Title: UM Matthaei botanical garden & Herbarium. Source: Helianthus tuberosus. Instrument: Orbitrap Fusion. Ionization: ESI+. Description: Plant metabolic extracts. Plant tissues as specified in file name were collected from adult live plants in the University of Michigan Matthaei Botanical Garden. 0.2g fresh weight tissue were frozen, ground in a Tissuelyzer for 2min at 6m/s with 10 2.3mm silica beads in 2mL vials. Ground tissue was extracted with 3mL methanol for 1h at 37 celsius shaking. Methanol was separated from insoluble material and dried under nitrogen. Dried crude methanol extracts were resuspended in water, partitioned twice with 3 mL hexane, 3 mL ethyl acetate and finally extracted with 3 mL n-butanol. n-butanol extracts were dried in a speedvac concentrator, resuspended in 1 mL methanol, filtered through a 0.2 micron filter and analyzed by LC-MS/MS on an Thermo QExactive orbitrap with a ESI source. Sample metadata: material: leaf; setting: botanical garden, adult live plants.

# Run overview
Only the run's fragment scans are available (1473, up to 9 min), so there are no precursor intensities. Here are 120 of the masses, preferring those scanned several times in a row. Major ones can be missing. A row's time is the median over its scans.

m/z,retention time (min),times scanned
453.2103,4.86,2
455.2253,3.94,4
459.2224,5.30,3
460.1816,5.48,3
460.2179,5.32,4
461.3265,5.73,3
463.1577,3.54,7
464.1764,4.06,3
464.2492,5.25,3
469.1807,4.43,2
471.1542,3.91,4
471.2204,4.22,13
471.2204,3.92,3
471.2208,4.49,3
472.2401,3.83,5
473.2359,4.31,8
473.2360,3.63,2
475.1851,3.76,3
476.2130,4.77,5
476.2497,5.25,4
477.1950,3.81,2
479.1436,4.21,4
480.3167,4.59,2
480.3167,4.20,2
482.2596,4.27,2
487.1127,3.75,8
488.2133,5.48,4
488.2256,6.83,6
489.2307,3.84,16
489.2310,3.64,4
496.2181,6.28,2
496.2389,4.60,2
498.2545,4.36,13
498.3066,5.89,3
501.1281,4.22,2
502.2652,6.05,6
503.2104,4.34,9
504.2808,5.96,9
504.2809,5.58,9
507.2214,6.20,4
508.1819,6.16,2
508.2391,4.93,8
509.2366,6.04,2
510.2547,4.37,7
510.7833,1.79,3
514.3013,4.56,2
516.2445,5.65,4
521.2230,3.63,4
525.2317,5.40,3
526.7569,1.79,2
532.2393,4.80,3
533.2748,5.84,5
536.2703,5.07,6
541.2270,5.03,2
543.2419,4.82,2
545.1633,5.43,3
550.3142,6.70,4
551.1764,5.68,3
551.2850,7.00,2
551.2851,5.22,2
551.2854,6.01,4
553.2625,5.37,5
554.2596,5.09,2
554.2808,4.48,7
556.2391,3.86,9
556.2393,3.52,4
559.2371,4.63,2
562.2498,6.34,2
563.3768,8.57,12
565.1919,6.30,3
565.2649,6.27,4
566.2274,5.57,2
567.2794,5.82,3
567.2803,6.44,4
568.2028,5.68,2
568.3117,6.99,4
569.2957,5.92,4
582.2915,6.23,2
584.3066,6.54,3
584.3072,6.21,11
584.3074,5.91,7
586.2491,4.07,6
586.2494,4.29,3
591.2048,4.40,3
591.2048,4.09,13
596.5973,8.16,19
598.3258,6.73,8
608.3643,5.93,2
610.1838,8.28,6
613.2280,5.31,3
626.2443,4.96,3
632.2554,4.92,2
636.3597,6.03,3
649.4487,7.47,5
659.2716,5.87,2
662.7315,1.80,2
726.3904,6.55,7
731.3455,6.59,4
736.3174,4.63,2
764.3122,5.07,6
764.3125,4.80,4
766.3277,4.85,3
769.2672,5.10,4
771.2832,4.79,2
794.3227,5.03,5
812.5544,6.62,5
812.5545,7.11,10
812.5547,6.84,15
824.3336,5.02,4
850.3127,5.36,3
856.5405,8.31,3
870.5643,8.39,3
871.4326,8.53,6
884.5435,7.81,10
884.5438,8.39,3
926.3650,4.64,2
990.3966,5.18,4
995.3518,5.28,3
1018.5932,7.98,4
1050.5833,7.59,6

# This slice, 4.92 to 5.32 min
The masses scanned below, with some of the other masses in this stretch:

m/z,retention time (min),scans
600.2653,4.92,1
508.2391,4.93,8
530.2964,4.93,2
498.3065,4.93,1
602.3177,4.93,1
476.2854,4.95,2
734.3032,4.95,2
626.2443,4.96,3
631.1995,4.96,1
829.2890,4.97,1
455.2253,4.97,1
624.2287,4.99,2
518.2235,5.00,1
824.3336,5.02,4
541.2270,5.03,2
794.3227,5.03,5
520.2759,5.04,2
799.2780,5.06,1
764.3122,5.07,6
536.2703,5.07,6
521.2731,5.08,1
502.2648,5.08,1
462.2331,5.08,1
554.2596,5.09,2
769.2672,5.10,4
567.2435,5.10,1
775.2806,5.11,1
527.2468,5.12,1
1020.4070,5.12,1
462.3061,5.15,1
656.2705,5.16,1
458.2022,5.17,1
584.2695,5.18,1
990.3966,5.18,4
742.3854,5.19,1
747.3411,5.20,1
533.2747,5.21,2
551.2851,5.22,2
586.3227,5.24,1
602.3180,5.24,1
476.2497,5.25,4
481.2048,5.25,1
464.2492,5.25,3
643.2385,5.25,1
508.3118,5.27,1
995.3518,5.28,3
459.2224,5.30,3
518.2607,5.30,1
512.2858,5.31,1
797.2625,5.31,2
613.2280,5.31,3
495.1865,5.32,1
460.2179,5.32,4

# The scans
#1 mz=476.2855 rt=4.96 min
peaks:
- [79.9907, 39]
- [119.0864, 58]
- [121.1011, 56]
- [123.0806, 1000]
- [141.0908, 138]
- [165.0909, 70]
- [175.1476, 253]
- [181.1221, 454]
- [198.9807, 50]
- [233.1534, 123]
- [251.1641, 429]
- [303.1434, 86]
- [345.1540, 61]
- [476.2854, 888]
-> Ion C23H42NO9+, likely [M+NH4]+ of C23H38O9; structure open. This scan alone may not settle the call. Confidence 0.88.
Peak assignments:
  476.2854 = precursor
  345.1540 = C16H25O8+ (C7H17NO lost)
  303.1434 = C14H23O7+ (C9H19NO2 lost)
  251.1641 = C15H23O3+
  233.1534 = C15H21O2+
  181.1221 = C11H17O2+
  175.1476 = C13H19+
  165.0909 = C10H13O2+
  141.0908 = C8H13O2+
  123.0806 = C8H11O+
  121.1011 = C9H13+
  119.0864 = C9H11+

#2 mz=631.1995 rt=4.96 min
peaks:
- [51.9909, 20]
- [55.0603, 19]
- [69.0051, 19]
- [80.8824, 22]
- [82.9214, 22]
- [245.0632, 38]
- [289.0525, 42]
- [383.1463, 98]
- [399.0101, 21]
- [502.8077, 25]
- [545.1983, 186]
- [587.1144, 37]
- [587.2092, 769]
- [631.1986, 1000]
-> Ion C29H36NaO14+, likely [M+Na]+ of C29H36O14; structure open. Confidence 0.97.
Peak assignments:
  631.1986 = precursor
  587.2092 = C28H36NaO12+ (CO2 lost)
  545.1983 = C26H34NaO11+ (C3H2O3 lost)
  383.1463 = C20H24NaO6+
  289.0525 = C9H14NaO9+
  245.0632 = C8H14NaO7+

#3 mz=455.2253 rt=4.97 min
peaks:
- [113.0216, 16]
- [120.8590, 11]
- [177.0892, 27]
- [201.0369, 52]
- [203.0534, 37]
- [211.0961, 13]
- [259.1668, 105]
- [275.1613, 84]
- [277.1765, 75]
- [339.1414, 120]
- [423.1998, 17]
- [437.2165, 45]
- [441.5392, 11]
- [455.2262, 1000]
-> Ion C21H36NaO9+, likely [M+Na]+ of C21H36O9; structure open. Confidence 0.99.
Peak assignments:
  455.2262 = precursor
  437.2165 = C21H34NaO8+ (H2O lost)
  423.1998 = C20H32NaO8+ (CH4O lost)
  339.1414 = C15H24NaO7+ (C6H12O2 lost)
  277.1765 = C15H26NaO3+ (C6H10O6 lost)
  275.1613 = C15H24NaO3+ (C6H12O6 lost)
  259.1668 = C15H24NaO2+ (C6H12O7 lost)
  211.0961 = C11H15O4+
  203.0534 = C6H12NaO6+
  201.0369 = C6H10NaO6+
  177.0892 = C9H14NaO2+
  113.0216 = C3H6NaO3+

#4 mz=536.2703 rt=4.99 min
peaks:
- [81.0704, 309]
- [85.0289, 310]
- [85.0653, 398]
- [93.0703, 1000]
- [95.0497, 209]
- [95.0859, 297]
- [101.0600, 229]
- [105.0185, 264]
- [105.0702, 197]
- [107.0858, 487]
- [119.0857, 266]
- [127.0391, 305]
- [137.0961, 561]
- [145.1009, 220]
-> Ion C24H42NO12+, likely [M+NH4]+ of C24H38O12; structure open. Confidence 1.00.
Peak assignments:
  145.1009 = C11H13+
  137.0961 = C9H13O+
  127.0391 = C6H7O3+
  119.0857 = C9H11+
  107.0858 = C8H11+
  105.0702 = C8H9+
  105.0185 = C3H5O4+
  101.0600 = C5H9O2+
  95.0859 = C7H11+
  95.0497 = C6H7O+
  93.0703 = C7H9+
  85.0653 = C5H9O+
  85.0289 = C4H5O2+
  81.0704 = C6H9+

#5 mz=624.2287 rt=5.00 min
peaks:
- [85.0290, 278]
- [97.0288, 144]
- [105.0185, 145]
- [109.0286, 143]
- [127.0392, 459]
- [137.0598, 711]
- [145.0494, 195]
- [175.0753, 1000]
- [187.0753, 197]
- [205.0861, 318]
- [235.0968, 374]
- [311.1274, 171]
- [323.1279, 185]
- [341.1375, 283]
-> Ion C29H38NO14+, likely [M+NH4]+ of C29H34O14; structure open. Confidence 1.00.
Peak assignments:
  341.1375 = C20H21O5+
  323.1279 = C20H19O4+
  311.1274 = C19H19O4+
  235.0968 = C13H15O4+
  205.0861 = C12H13O3+
  187.0753 = C12H11O2+
  175.0753 = C11H11O2+
  145.0494 = C6H9O4+
  137.0598 = C8H9O2+
  127.0392 = C6H7O3+
  109.0286 = C6H5O2+
  105.0185 = C3H5O4+
  97.0288 = C5H5O2+
  85.0290 = C4H5O2+
Chance of each structure for C29H34O14 [M+NH4]+:
  COc1cc(C2OCC3C(c4ccc(OC5OC(COC(=O)CC(=O)O)C(O)C(O)C5O)c(OC)c4)OCC23)ccc1O (in silico) 0.15
  not listed 0.85

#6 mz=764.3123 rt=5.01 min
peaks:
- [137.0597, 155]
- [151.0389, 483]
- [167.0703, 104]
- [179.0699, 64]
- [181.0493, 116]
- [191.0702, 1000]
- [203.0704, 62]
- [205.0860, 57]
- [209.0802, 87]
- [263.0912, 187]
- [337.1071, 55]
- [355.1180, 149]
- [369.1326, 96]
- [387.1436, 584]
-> Tentatively COc1cc(C2OC(c3cc(OC)c(OC(CO)C(O)c4ccc(OC5OC(CO)C(O)C(O)C5O)c(OC)c4)c(OC)c3)C3COCC23)ccc1O or a related isomer (C37H46O16, [M+NH4]+). Confidence 0.52. Class: Lignan glycosides.
Peak assignments:
  387.1436 = C21H23O7+
  369.1326 = C21H21O6+
  355.1180 = C20H19O6+
  337.1071 = C20H17O5+
  263.0912 = C14H15O5+
  209.0802 = C11H13O4+
  205.0860 = C12H13O3+
  203.0704 = C12H11O3+
  191.0702 = C11H11O3+
  181.0493 = C9H9O4+
  179.0699 = C10H11O3+
  167.0703 = C9H11O3+
  151.0389 = C8H7O3+
  137.0597 = C8H9O2+

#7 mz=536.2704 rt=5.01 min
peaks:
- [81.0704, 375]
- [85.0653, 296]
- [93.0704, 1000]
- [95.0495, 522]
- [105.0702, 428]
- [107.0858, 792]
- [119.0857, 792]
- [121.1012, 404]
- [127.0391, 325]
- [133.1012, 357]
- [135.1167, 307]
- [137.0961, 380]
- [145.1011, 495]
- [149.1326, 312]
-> Ion C24H42NO12+, likely [M+NH4]+ of C24H38O12; structure open. Confidence 1.00.
Peak assignments:
  149.1326 = C11H17+
  145.1011 = C11H13+
  137.0961 = C9H13O+
  135.1167 = C10H15+
  133.1012 = C10H13+
  127.0391 = C6H7O3+
  121.1012 = C9H13+
  119.0857 = C9H11+
  107.0858 = C8H11+
  105.0702 = C8H9+
  95.0495 = C6H7O+
  93.0704 = C7H9+
  85.0653 = C5H9O+
  81.0704 = C6H9+

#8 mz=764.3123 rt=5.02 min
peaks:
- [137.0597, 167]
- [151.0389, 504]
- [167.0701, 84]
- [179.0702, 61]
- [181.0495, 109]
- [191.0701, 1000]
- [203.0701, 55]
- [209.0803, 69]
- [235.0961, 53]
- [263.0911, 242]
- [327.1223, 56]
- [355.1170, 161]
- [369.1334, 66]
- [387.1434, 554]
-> Tentatively COc1cc(C2OC(c3cc(OC)c(OC(CO)C(O)c4ccc(OC5OC(CO)C(O)C(O)C5O)c(OC)c4)c(OC)c3)C3COCC23)ccc1O or a related isomer (C37H46O16, [M+NH4]+). Confidence 0.52. Class: Lignan glycosides.
Peak assignments:
  387.1434 = C21H23O7+
  369.1334 = C21H21O6+
  355.1170 = C20H19O6+
  327.1223 = C19H19O5+
  263.0911 = C14H15O5+
  235.0961 = C13H15O4+
  209.0803 = C11H13O4+
  203.0701 = C12H11O3+
  191.0701 = C11H11O3+
  181.0495 = C9H9O4+
  179.0702 = C10H11O3+
  167.0701 = C9H11O3+
  151.0389 = C8H7O3+
  137.0597 = C8H9O2+

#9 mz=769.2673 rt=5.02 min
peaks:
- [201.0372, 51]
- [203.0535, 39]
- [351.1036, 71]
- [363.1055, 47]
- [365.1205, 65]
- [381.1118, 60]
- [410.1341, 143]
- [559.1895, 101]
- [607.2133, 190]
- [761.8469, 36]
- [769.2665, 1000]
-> Elutes with scan 6, and together they fit one molecule, C37H46O16, as [M+NH4]+ there and [M+Na]+ here. So this ion is probably C37H46NaO16+.
Peak assignments:
  769.2665 = precursor
  607.2133 = C31H36NaO11+ (C6H10O5 lost)
  410.1341 = C21H23NaO7+•
  381.1118 = C25H17O4+
  365.1205 = C16H22NaO8+
  363.1055 = C16H20NaO8+
  203.0535 = C6H12NaO6+
  201.0372 = C6H10NaO6+
Chance of each structure for C37H46O16 [M+Na]+:
  COc1cc(C2OCC3C(c4cc(OC)c(OC(CO)C(O)c5ccc(OC6OC(CO)C(O)C(O)C6O)c(OC)c5)c(OC)c4)OCC23)ccc1O (in silico) 0.14
  COc1cc(C2OC(c3cc(OC)c(OC(CO)C(O)c4ccc(OC5OC(CO)C(O)C(O)C5O)c(OC)c4)c(OC)c3)C3COCC23)ccc1O 0.04
  not listed 0.82

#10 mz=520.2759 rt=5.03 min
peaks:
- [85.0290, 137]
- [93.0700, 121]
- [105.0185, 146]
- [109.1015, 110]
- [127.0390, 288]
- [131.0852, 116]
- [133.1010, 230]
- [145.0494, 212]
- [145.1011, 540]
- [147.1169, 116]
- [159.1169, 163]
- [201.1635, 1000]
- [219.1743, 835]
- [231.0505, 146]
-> Ion C24H42NO11+, likely [M+NH4]+ of C24H38O11; structure open. Confidence 0.97.
Peak assignments:
  231.0505 = C9H11O7+
  219.1743 = C15H23O+
  201.1635 = C15H21+
  159.1169 = C12H15+
  147.1169 = C11H15+
  145.1011 = C11H13+
  145.0494 = C6H9O4+
  133.1010 = C10H13+
  131.0852 = C10H11+
  127.0390 = C6H7O3+
  109.1015 = C8H13+
  105.0185 = C3H5O4+
  93.0700 = C7H9+
  85.0290 = C4H5O2+

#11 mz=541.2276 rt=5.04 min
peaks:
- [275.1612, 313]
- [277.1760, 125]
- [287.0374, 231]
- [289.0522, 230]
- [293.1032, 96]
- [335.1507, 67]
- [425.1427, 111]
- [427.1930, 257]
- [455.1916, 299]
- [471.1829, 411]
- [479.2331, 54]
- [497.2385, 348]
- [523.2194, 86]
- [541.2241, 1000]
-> Elutes with scan 4, and the two masses fit one molecule, C24H38O12, as [M+NH4]+ there and [M+Na]+ here. That would make the ion C24H38NaO12+.
Peak assignments:
  541.2241 = precursor
  471.1829 = C20H32NaO11+ (C4H6O lost)
  455.1916 = C22H31O10+
  427.1930 = C19H32NaO9+ (C5H6O3 lost)
  425.1427 = C18H26NaO10+ (C6H12O2 lost)
  293.1032 = C15H17O6+
  289.0522 = C9H14NaO9+
  287.0374 = C9H12NaO9+
  275.1612 = C15H24NaO3+

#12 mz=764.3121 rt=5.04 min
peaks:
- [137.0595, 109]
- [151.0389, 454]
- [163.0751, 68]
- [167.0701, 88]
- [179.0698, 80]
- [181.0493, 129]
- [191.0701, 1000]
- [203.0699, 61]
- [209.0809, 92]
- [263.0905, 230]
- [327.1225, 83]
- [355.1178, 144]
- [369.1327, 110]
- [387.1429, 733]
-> Tentatively COc1cc(C2OC(c3cc(OC)c(OC(CO)C(O)c4ccc(OC5OC(CO)C(O)C(O)C5O)c(OC)c4)c(OC)c3)C3COCC23)ccc1O or a related isomer (C37H46O16, [M+NH4]+). Confidence 0.52. Class: Lignan glycosides.
Peak assignments:
  387.1429 = C21H23O7+
  369.1327 = C21H21O6+
  355.1178 = C20H19O6+
  327.1225 = C19H19O5+
  263.0905 = C14H15O5+
  209.0809 = C11H13O4+
  203.0699 = C12H11O3+
  191.0701 = C11H11O3+
  181.0493 = C9H9O4+
  179.0698 = C10H11O3+
  167.0701 = C9H11O3+
  163.0751 = C10H11O2+
  151.0389 = C8H7O3+
  137.0595 = C8H9O2+

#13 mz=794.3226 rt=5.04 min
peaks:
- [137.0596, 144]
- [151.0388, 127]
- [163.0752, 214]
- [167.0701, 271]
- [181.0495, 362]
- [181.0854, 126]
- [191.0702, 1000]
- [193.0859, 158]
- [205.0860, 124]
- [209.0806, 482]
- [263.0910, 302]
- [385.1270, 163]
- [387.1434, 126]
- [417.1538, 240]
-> Tentatively COc1cc(C(O)C(CO)Oc2c(OC)cc(C3OC(c4cc(OC)c(O)c(OC)c4)C4COCC34)cc2OC)ccc1OC1OC(CO)C(O)C(O)C1O or a related isomer (C38H48O17, [M+NH4]+). Confidence 0.51.
Peak assignments:
  417.1538 = C22H25O8+
  387.1434 = C21H23O7+
  385.1270 = C21H21O7+
  263.0910 = C14H15O5+
  209.0806 = C11H13O4+
  205.0860 = C12H13O3+
  193.0859 = C11H13O3+
  191.0702 = C11H11O3+
  181.0854 = C10H13O3+
  181.0495 = C9H9O4+
  167.0701 = C9H11O3+
  163.0752 = C10H11O2+
  151.0388 = C8H7O3+
  137.0596 = C8H9O2+

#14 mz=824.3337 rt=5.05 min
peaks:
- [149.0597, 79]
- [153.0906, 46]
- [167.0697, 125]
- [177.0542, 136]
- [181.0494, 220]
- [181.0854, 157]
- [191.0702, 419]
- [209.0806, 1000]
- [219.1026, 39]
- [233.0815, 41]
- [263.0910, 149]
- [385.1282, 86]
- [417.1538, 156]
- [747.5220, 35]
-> Ion C39H54NO18+, likely [M+NH4]+ of C39H50O18; structure open. Confidence 0.98. Class: Lignan glycosides.
Peak assignments:
  417.1538 = C22H25O8+
  385.1282 = C21H21O7+
  263.0910 = C14H15O5+
  233.0815 = C13H13O4+
  209.0806 = C11H13O4+
  191.0702 = C11H11O3+
  181.0854 = C10H13O3+
  181.0494 = C9H9O4+
  177.0542 = C10H9O3+
  167.0697 = C9H11O3+
  153.0906 = C9H13O2+
  149.0597 = C9H9O2+
Chance of each structure for C39H50O18 [M+NH4]+:
  COc1cc(C2OCC3C(c4cc(OC)c(OC(CO)C(O)c5cc(OC)c(OC6OC(CO)C(O)C(O)C6O)c(OC)c5)c(OC)c4)OCC23)cc(OC)c1O 0.09
  COc1cc(C(O)C(CO)Oc2c(OC)cc(C3OCC4C(c5cc(OC)c(OC6OC(CO)C(O)C(O)C6O)c(OC)c5)OCC34)cc2OC)cc(OC)c1O 0.07
  not listed 0.84

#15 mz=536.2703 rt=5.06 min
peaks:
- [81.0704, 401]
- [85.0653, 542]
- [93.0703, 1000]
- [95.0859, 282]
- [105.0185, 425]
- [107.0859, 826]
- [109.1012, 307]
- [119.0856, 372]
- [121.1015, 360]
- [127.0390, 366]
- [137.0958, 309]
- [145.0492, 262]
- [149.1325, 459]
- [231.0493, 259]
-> Ion C24H42NO12+, likely [M+NH4]+ of C24H38O12; structure open. Confidence 0.99.
Peak assignments:
  231.0493 = C9H11O7+
  149.1325 = C11H17+
  145.0492 = C6H9O4+
  137.0958 = C9H13O+
  127.0390 = C6H7O3+
  121.1015 = C9H13+
  119.0856 = C9H11+
  109.1012 = C8H13+
  107.0859 = C8H11+
  105.0185 = C3H5O4+
  95.0859 = C7H11+
  93.0703 = C7H9+
  85.0653 = C5H9O+
  81.0704 = C6H9+

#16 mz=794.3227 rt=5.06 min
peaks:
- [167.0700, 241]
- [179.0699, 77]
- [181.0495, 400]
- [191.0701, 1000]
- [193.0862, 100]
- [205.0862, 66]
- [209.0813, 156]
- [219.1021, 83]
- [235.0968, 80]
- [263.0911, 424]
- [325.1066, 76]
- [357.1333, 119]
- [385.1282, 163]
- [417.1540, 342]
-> Ion C38H52NO17+, likely [M+NH4]+ of C38H48O17; structure open. Confidence 0.92.
Peak assignments:
  417.1540 = C22H25O8+
  385.1282 = C21H21O7+
  357.1333 = C20H21O6+
  325.1066 = C19H17O5+
  263.0911 = C14H15O5+
  235.0968 = C13H15O4+
  219.1021 = C13H15O3+
  209.0813 = C11H13O4+
  205.0862 = C12H13O3+
  193.0862 = C11H13O3+
  191.0701 = C11H11O3+
  181.0495 = C9H9O4+
  179.0699 = C10H11O3+
  167.0700 = C9H11O3+

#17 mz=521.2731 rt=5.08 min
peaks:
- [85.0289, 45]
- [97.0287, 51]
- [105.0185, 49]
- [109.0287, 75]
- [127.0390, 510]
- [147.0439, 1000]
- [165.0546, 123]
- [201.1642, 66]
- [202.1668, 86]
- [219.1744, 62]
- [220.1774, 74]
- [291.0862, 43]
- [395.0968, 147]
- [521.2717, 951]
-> Best ion formula, uncertain: C26H42NaO9+. Another ion of the same compound would help confirm this. Confidence 0.63.
Peak assignments:
  521.2717 = precursor
  219.1744 = C15H23O+
  201.1642 = C15H21+
  165.0546 = C9H9O3+
  147.0439 = C9H7O2+
  127.0390 = C6H7O3+
  109.0287 = C6H5O2+
  105.0185 = C3H5O4+
  97.0287 = C5H5O2+
  85.0289 = C4H5O2+

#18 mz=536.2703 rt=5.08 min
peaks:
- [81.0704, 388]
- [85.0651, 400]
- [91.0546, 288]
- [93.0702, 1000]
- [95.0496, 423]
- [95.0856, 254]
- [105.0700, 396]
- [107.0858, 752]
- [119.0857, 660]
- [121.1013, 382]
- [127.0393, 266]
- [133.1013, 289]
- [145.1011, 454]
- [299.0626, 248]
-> Ion C24H42NO12+, likely [M+NH4]+ of C24H38O12; structure open. Confidence 0.99.
Peak assignments:
  145.1011 = C11H13+
  133.1013 = C10H13+
  127.0393 = C6H7O3+
  121.1013 = C9H13+
  119.0857 = C9H11+
  107.0858 = C8H11+
  105.0700 = C8H9+
  95.0856 = C7H11+
  95.0496 = C6H7O+
  93.0702 = C7H9+
  91.0546 = C7H7+
  85.0651 = C5H9O+
  81.0704 = C6H9+

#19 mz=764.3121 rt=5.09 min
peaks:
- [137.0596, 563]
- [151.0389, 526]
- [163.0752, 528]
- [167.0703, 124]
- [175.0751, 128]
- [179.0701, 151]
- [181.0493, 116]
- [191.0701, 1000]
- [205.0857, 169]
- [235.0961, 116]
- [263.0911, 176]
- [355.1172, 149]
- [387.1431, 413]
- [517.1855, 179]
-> Ion C37H50NO16+, likely [M+NH4]+ of C37H46O16; structure open. Confidence 0.99. Class: Lignan glycosides.
Peak assignments:
  387.1431 = C21H23O7+
  355.1172 = C20H19O6+
  263.0911 = C14H15O5+
  235.0961 = C13H15O4+
  205.0857 = C12H13O3+
  191.0701 = C11H11O3+
  181.0493 = C9H9O4+
  179.0701 = C10H11O3+
  175.0751 = C11H11O2+
  167.0703 = C9H11O3+
  163.0752 = C10H11O2+
  151.0389 = C8H7O3+
  137.0596 = C8H9O2+

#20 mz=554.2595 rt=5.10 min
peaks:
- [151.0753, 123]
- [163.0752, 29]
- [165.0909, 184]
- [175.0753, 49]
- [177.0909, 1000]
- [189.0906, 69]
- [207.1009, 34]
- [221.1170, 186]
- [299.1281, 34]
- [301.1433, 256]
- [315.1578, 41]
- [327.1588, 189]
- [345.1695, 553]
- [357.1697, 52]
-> [M+NH4]+ of C27H36O11; probably COc1ccc(C2Oc3c(OC)cc(CCCO)cc3C2COC2OC(CO)C(O)C(O)C2O)cc1OC or a near isomer. Confidence 0.88. Class: 2-arylbenzofuran flavonoids.
Peak assignments:
  357.1697 = C21H25O5+ (C6H15NO6 lost)
  345.1695 = C20H25O5+
  327.1588 = C20H23O4+
  315.1578 = C19H23O4+
  301.1433 = C18H21O4+
  221.1170 = C13H17O3+
  189.0906 = C12H13O2+
  177.0909 = C11H13O2+
  175.0753 = C11H11O2+
  165.0909 = C10H13O2+
  151.0753 = C9H11O2+
Chance of each structure for C27H36O11 [M+NH4]+:
  COc1ccc(C2Oc3c(OC)cc(CCCO)cc3C2COC2OC(CO)C(O)C(O)C2O)cc1OC 0.38
  not listed 0.62

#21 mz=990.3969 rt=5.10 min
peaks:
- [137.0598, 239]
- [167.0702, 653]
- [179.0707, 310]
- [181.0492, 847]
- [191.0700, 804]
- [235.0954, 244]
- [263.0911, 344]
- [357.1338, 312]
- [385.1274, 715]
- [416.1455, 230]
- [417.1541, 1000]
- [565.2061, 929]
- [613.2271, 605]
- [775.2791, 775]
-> The ion is C48H64NO21+. Confidence 0.95. Class: Lignan glycosides.
Peak assignments:
  775.2791 = C38H47O17+
  613.2271 = C32H37O12+
  565.2061 = C31H33O10+
  417.1541 = C22H25O8+
  416.1455 = C32H18N+
  385.1274 = C21H21O7+
  357.1338 = C20H21O6+
  263.0911 = C14H15O5+
  191.0700 = C11H11O3+
  181.0492 = C9H9O4+
  179.0707 = C10H11O3+
  167.0702 = C9H11O3+
  137.0598 = C8H9O2+

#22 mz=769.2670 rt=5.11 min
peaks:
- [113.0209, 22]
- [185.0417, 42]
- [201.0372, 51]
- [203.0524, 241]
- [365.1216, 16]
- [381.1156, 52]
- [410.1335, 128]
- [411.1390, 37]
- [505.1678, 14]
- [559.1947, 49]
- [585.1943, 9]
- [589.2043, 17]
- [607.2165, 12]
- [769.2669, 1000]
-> Comes out with scan 6, and the two masses fit one molecule, C37H46O16, as [M+NH4]+ there and [M+Na]+ here. So this ion is probably C37H46NaO16+.
Peak assignments:
  769.2669 = precursor
  607.2165 = C31H36NaO11+ (C6H10O5 lost)
  589.2043 = C31H34NaO10+ (C6H12O6 lost)
  559.1947 = C30H32NaO9+
  505.1678 = C23H30NaO11+
  410.1335 = C21H23NaO7+•
  381.1156 = C16H22NaO9+
  365.1216 = C16H22NaO8+
  203.0524 = C6H12NaO6+
  201.0372 = C6H10NaO6+
  185.0417 = C6H10NaO5+
  113.0209 = C3H6NaO3+

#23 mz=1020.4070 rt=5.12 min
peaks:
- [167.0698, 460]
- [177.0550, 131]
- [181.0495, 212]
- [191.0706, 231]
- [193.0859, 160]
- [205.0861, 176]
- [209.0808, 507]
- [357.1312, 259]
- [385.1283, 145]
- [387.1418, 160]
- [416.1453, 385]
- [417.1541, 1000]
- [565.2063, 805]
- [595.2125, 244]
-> The ion is C49H66NO22+. Confidence 0.99.
Peak assignments:
  595.2125 = C24H37NO16+•
  565.2063 = C31H33O10+
  417.1541 = C22H25O8+
  416.1453 = C32H18N+
  385.1283 = C21H21O7+
  209.0808 = C11H13O4+
  205.0861 = C12H13O3+
  193.0859 = C11H13O3+
  191.0706 = C11H11O3+
  181.0495 = C9H9O4+
  177.0550 = C10H9O3+
  167.0698 = C9H11O3+

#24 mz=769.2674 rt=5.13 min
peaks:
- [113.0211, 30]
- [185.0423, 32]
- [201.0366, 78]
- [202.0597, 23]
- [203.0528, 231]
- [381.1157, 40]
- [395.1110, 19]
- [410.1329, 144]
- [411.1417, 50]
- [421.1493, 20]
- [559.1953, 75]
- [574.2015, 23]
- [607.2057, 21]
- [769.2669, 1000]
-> Comes out with scan 6, and together they fit one molecule, C37H46O16, as [M+NH4]+ there and [M+Na]+ here. So this ion is probably C37H46NaO16+.
Peak assignments:
  769.2669 = precursor
  559.1953 = C30H32NaO9+
  421.1493 = C21H25O9+
  411.1417 = C21H24NaO7+
  410.1329 = C21H23NaO7+•
  381.1157 = C16H22NaO9+
  203.0528 = C6H12NaO6+
  201.0366 = C6H10NaO6+
  185.0423 = C6H10NaO5+
  113.0211 = C3H6NaO3+

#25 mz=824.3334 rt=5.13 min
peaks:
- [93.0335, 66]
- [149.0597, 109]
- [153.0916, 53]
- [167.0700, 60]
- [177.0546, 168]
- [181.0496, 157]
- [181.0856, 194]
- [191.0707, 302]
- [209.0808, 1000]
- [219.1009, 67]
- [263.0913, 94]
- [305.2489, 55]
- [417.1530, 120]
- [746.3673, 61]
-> Ion C39H54NO18+, likely [M+NH4]+ of C39H50O18; structure open. Confidence 0.95.
Peak assignments:
  417.1530 = C22H25O8+
  305.2489 = C20H33O2+
  263.0913 = C14H15O5+
  219.1009 = C13H15O3+
  209.0808 = C11H13O4+
  191.0707 = C11H11O3+
  181.0856 = C10H13O3+
  181.0496 = C9H9O4+
  177.0546 = C10H9O3+
  167.0700 = C9H11O3+
  153.0916 = C9H13O2+
  149.0597 = C9H9O2+
  93.0335 = C6H5O+
Chance of each structure for C39H50O18 [M+NH4]+:
  COc1cc(C2OCC3C(c4cc(OC)c(OC(CO)C(O)c5cc(OC)c(OC6OC(CO)C(O)C(O)C6O)c(OC)c5)c(OC)c4)OCC23)cc(OC)c1O 0.09
  COc1cc(C(O)C(CO)Oc2c(OC)cc(C3OCC4C(c5cc(OC)c(OC6OC(CO)C(O)C(O)C6O)c(OC)c5)OCC34)cc2OC)cc(OC)c1O 0.07
  not listed 0.84

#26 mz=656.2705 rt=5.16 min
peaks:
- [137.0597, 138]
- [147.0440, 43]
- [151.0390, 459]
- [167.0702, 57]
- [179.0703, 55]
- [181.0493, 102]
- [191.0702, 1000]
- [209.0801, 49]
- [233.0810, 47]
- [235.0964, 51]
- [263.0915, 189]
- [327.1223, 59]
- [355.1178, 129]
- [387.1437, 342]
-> Candidate ion formulas, none certain: C34H42NO12+, score 0.41.

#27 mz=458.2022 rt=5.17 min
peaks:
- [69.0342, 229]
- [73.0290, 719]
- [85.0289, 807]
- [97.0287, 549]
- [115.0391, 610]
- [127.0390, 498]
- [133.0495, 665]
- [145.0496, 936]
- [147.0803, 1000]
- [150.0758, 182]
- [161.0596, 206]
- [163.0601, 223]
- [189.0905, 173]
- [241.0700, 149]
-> Ion C21H32NO10+, likely [M+NH4]+ of C21H28O10; structure open. Confidence 1.00.
Peak assignments:
  241.0700 = C11H13O6+
  189.0905 = C12H13O2+
  163.0601 = C6H11O5+
  161.0596 = C10H9O2+
  150.0758 = C5H12NO4+
  147.0803 = C10H11O+
  145.0496 = C6H9O4+
  133.0495 = C5H9O4+
  127.0390 = C6H7O3+
  115.0391 = C5H7O3+
  97.0287 = C5H5O2+
  85.0289 = C4H5O2+
  73.0290 = C3H5O2+
  69.0342 = C4H5O+

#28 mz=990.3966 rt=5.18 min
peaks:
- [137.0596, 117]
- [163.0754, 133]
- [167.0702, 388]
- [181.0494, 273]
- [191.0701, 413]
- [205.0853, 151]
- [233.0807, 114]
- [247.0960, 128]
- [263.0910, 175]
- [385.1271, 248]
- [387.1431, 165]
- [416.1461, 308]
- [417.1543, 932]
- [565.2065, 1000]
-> Ion C48H64NO21+, likely [M+NH4]+ of C48H60O21; structure open. Confidence 0.95. Class: Lignan glycosides.
Peak assignments:
  565.2065 = C31H33O10+
  417.1543 = C22H25O8+
  416.1461 = C22H24O8+•
  387.1431 = C21H23O7+
  385.1271 = C21H21O7+
  263.0910 = C14H15O5+
  247.0960 = C14H15O4+
  233.0807 = C13H13O4+
  205.0853 = C12H13O3+
  191.0701 = C11H11O3+
  181.0494 = C9H9O4+
  167.0702 = C9H11O3+
  163.0754 = C10H11O2+
  137.0596 = C8H9O2+

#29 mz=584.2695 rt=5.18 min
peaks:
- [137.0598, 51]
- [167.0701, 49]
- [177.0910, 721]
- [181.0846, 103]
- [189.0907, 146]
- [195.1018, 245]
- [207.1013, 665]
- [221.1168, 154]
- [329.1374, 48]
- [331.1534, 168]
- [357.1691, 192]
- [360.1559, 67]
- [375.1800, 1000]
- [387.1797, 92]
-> Ion C28H42NO12+, likely [M+NH4]+ of C28H38O12; structure open. Confidence 0.99.
Peak assignments:
  387.1797 = C22H27O6+ (C6H15NO6 lost)
  375.1800 = C21H27O6+
  357.1691 = C21H25O5+
  331.1534 = C19H23O5+
  329.1374 = C19H21O5+
  221.1168 = C13H17O3+
  207.1013 = C12H15O3+
  195.1018 = C11H15O3+
  189.0907 = C12H13O2+
  177.0910 = C11H13O2+
  167.0701 = C9H11O3+
  137.0598 = C8H9O2+
Chance of each structure for C28H38O12 [M+NH4]+:
  COc1cc(C2Oc3c(OC)cc(CCCO)cc3C2COC2OC(CO)C(O)C(O)C2O)cc(OC)c1OC (in silico) 0.19
  not listed 0.81

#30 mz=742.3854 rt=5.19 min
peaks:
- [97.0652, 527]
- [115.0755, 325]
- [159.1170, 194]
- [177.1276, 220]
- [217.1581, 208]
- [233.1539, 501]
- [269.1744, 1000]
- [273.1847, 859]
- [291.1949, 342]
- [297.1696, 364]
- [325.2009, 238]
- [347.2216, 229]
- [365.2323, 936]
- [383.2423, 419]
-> Ion C33H60NO17+, likely [M+NH4]+ of C33H56O17; structure open. This scan alone may not settle the call. Confidence 0.87.
Peak assignments:
  383.2423 = C21H35O6+
  365.2323 = C21H33O5+
  347.2216 = C21H31O4+
  325.2009 = C18H29O5+
  297.1696 = C16H25O5+
  291.1949 = C18H27O3+
  273.1847 = C18H25O2+
  269.1744 = C15H25O4+
  233.1539 = C15H21O2+
  217.1581 = C15H21O+
  177.1276 = C12H17O+
  159.1170 = C12H15+
  115.0755 = C6H11O2+
  97.0652 = C6H9O+

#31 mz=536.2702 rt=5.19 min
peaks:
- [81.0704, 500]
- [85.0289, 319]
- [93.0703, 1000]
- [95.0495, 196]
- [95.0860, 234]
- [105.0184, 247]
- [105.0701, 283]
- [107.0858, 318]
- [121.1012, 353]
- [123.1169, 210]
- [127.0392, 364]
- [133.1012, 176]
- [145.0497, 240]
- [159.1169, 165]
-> Ion C24H42NO12+, likely [M+NH4]+ of C24H38O12; structure open. Confidence 0.98.
Peak assignments:
  159.1169 = C12H15+
  145.0497 = C6H9O4+
  133.1012 = C10H13+
  127.0392 = C6H7O3+
  123.1169 = C9H15+
  121.1012 = C9H13+
  107.0858 = C8H11+
  105.0701 = C8H9+
  105.0184 = C3H5O4+
  95.0860 = C7H11+
  95.0495 = C6H7O+
  93.0703 = C7H9+
  85.0289 = C4H5O2+
  81.0704 = C6H9+

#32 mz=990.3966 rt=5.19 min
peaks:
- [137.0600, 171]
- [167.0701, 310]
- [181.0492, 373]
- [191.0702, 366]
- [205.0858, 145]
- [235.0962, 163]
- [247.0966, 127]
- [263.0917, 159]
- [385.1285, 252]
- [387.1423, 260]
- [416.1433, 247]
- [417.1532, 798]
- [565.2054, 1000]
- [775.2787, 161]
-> The ion is C48H64NO21+. Confidence 0.95. Class: Lignan glycosides.
Peak assignments:
  775.2787 = C38H47O17+
  565.2054 = C31H33O10+
  417.1532 = C22H25O8+
  416.1433 = C32H18N+
  387.1423 = C21H23O7+
  385.1285 = C21H21O7+
  263.0917 = C14H15O5+
  247.0966 = C14H15O4+
  235.0962 = C13H15O4+
  205.0858 = C12H13O3+
  191.0702 = C11H11O3+
  181.0492 = C9H9O4+
  167.0701 = C9H11O3+
  137.0600 = C8H9O2+

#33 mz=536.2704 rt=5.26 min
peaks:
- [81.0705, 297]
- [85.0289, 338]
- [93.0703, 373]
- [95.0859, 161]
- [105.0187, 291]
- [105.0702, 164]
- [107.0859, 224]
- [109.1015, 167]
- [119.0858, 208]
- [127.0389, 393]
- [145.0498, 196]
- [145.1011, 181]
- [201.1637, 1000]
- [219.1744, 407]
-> Ion C24H42NO12+, likely [M+NH4]+ of C24H38O12; structure open. Confidence 0.93.
Peak assignments:
  219.1744 = C15H23O+
  201.1637 = C15H21+
  145.1011 = C11H13+
  145.0498 = C6H9O4+
  127.0389 = C6H7O3+
  119.0858 = C9H11+
  109.1015 = C8H13+
  107.0859 = C8H11+
  105.0702 = C8H9+
  105.0187 = C3H5O4+
  95.0859 = C7H11+
  93.0703 = C7H9+
  85.0289 = C4H5O2+
  81.0705 = C6H9+

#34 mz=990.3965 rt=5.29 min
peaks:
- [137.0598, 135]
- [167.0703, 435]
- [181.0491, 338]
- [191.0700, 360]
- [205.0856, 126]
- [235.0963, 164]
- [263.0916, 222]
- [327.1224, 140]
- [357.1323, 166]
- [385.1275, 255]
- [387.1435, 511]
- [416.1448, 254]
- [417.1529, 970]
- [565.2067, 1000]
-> The ion is C48H64NO21+. Confidence 0.95. Class: Lignan glycosides.
Peak assignments:
  565.2067 = C31H33O10+
  417.1529 = C22H25O8+
  416.1448 = C32H18N+
  387.1435 = C21H23O7+
  385.1275 = C21H21O7+
  357.1323 = C20H21O6+
  327.1224 = C19H19O5+
  263.0916 = C14H15O5+
  235.0963 = C13H15O4+
  205.0856 = C12H13O3+
  191.0700 = C11H11O3+
  181.0491 = C9H9O4+
  167.0703 = C9H11O3+
  137.0598 = C8H9O2+

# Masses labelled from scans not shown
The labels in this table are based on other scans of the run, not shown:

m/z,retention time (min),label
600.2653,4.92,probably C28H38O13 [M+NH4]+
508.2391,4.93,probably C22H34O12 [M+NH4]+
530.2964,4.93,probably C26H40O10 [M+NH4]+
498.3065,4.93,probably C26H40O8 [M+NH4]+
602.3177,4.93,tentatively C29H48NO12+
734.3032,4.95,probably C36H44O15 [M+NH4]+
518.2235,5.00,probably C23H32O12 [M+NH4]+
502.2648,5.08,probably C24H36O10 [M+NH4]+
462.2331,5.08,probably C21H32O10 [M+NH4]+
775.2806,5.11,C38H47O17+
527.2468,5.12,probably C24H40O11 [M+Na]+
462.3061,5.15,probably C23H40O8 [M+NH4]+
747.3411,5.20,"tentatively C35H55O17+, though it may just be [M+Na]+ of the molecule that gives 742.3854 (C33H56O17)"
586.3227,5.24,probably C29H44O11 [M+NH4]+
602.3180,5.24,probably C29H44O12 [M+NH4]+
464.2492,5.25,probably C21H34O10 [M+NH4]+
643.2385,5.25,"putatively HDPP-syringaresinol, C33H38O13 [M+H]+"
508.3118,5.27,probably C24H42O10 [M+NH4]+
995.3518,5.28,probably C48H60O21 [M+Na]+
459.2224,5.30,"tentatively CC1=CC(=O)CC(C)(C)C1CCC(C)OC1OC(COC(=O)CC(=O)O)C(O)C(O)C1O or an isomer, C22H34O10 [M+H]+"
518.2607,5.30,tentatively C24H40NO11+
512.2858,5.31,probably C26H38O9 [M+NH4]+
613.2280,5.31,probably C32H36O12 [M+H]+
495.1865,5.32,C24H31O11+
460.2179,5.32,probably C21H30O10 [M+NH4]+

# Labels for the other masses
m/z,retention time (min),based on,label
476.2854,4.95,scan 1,probably C23H38O9 [M+NH4]+
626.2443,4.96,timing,probably [M+NH4]+ of the molecule that gives 631.1995 (C29H36O14)
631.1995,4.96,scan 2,probably C29H36O14 [M+Na]+
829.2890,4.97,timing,probably [M+Na]+ of the molecule that gives 824.3336 (C39H50O18)
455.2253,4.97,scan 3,probably C21H36O9 [M+Na]+
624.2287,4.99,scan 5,probably C29H34O14 [M+NH4]+
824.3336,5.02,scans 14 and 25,probably C39H50O18 [M+NH4]+
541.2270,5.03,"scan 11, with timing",probably [M+Na]+ of the molecule that gives 536.2703 (C24H38O12)
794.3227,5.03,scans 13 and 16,"tentatively COc1cc(C(O)C(CO)Oc2c(OC)cc(C3OC(c4cc(OC)c(O)c(OC)c4)C4COCC34)cc2OC)ccc1OC1OC(CO)C(O)C(O)C1O or an isomer, C38H48O17 [M+NH4]+"
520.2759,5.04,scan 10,probably C24H38O11 [M+NH4]+
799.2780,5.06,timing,probably [M+Na]+ of the molecule that gives 794.3227 (C38H48O17)
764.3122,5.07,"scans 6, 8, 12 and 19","tentatively COc1cc(C2OC(c3cc(OC)c(OC(CO)C(O)c4ccc(OC5OC(CO)C(O)C(O)C5O)c(OC)c4)c(OC)c3)C3COCC23)ccc1O or an isomer, C37H46O16 [M+NH4]+"
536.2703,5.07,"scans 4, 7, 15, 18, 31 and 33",probably C24H38O12 [M+NH4]+
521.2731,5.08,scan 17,tentatively C26H42NaO9+
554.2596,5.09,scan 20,"likely COc1ccc(C2Oc3c(OC)cc(CCCO)cc3C2COC2OC(CO)C(O)C(O)C2O)cc1OC or an isomer, C27H36O11 [M+NH4]+"
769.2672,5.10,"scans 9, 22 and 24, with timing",probably [M+Na]+ of the molecule that gives 764.3122 (C37H46O16)
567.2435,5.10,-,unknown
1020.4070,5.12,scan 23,C49H66NO22+
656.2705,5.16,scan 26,unknown
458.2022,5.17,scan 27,probably C21H28O10 [M+NH4]+
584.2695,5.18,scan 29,probably C28H38O12 [M+NH4]+
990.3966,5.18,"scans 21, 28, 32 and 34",probably C48H60O21 [M+NH4]+
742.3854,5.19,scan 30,probably C33H56O17 [M+NH4]+
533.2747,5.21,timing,probably [M+H-2H2O]+ of the molecule that gives 586.3227 (C29H44O11)
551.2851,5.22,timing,probably [M+H-H2O]+ of the molecule that gives 586.3227 (C29H44O11)
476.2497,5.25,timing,probably [M+NH4]+ of the molecule that gives 459.2224 (C22H34O10)
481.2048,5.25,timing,probably [M+Na]+ of the molecule that gives 459.2224 (C22H34O10)
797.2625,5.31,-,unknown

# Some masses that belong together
- At 4.96 min, 2 masses probably come from one molecule, C29H36O14: 631.1995 [M+Na]+ and 626.2443 [M+NH4]+.
- At 5.02 min, 2 masses probably come from one molecule, C39H50O18: 824.3336 [M+NH4]+ and 829.2890 [M+Na]+.
- At 5.03 min, 2 masses probably come from one molecule, tentatively COc1cc(C(O)C(CO)Oc2c(OC)cc(C3OC(c4cc(OC)c(O)c(OC)c4)C4COCC34)cc2OC)ccc1OC1OC(CO)C(O)C(O)C1O or an isomer (C38H48O17): 794.3227 [M+NH4]+ and 799.2780 [M+Na]+.
- At 5.07 min, 2 masses probably come from one molecule, tentatively COc1cc(C2OC(c3cc(OC)c(OC(CO)C(O)c4ccc(OC5OC(CO)C(O)C(O)C5O)c(OC)c4)c(OC)c3)C3COCC23)ccc1O or an isomer (C37H46O16): 764.3122 [M+NH4]+ and 769.2672 [M+Na]+.
- At 5.07 min, 2 masses probably come from one molecule, C24H38O12: 536.2703 [M+NH4]+ and 541.2270 [M+Na]+.
- At 5.24 min, 3 masses probably come from one molecule, C29H44O11: 586.3227 [M+NH4]+, 551.2851 [M+H-H2O]+ and 533.2747 [M+H-2H2O]+.
- At 5.30 min, 3 masses probably come from one molecule, tentatively CC1=CC(=O)CC(C)(C)C1CCC(C)OC1OC(COC(=O)CC(=O)O)C(O)C(O)C1O or an isomer (C22H34O10): 459.2224 [M+H]+, 481.2048 [M+Na]+ and 476.2497 [M+NH4]+.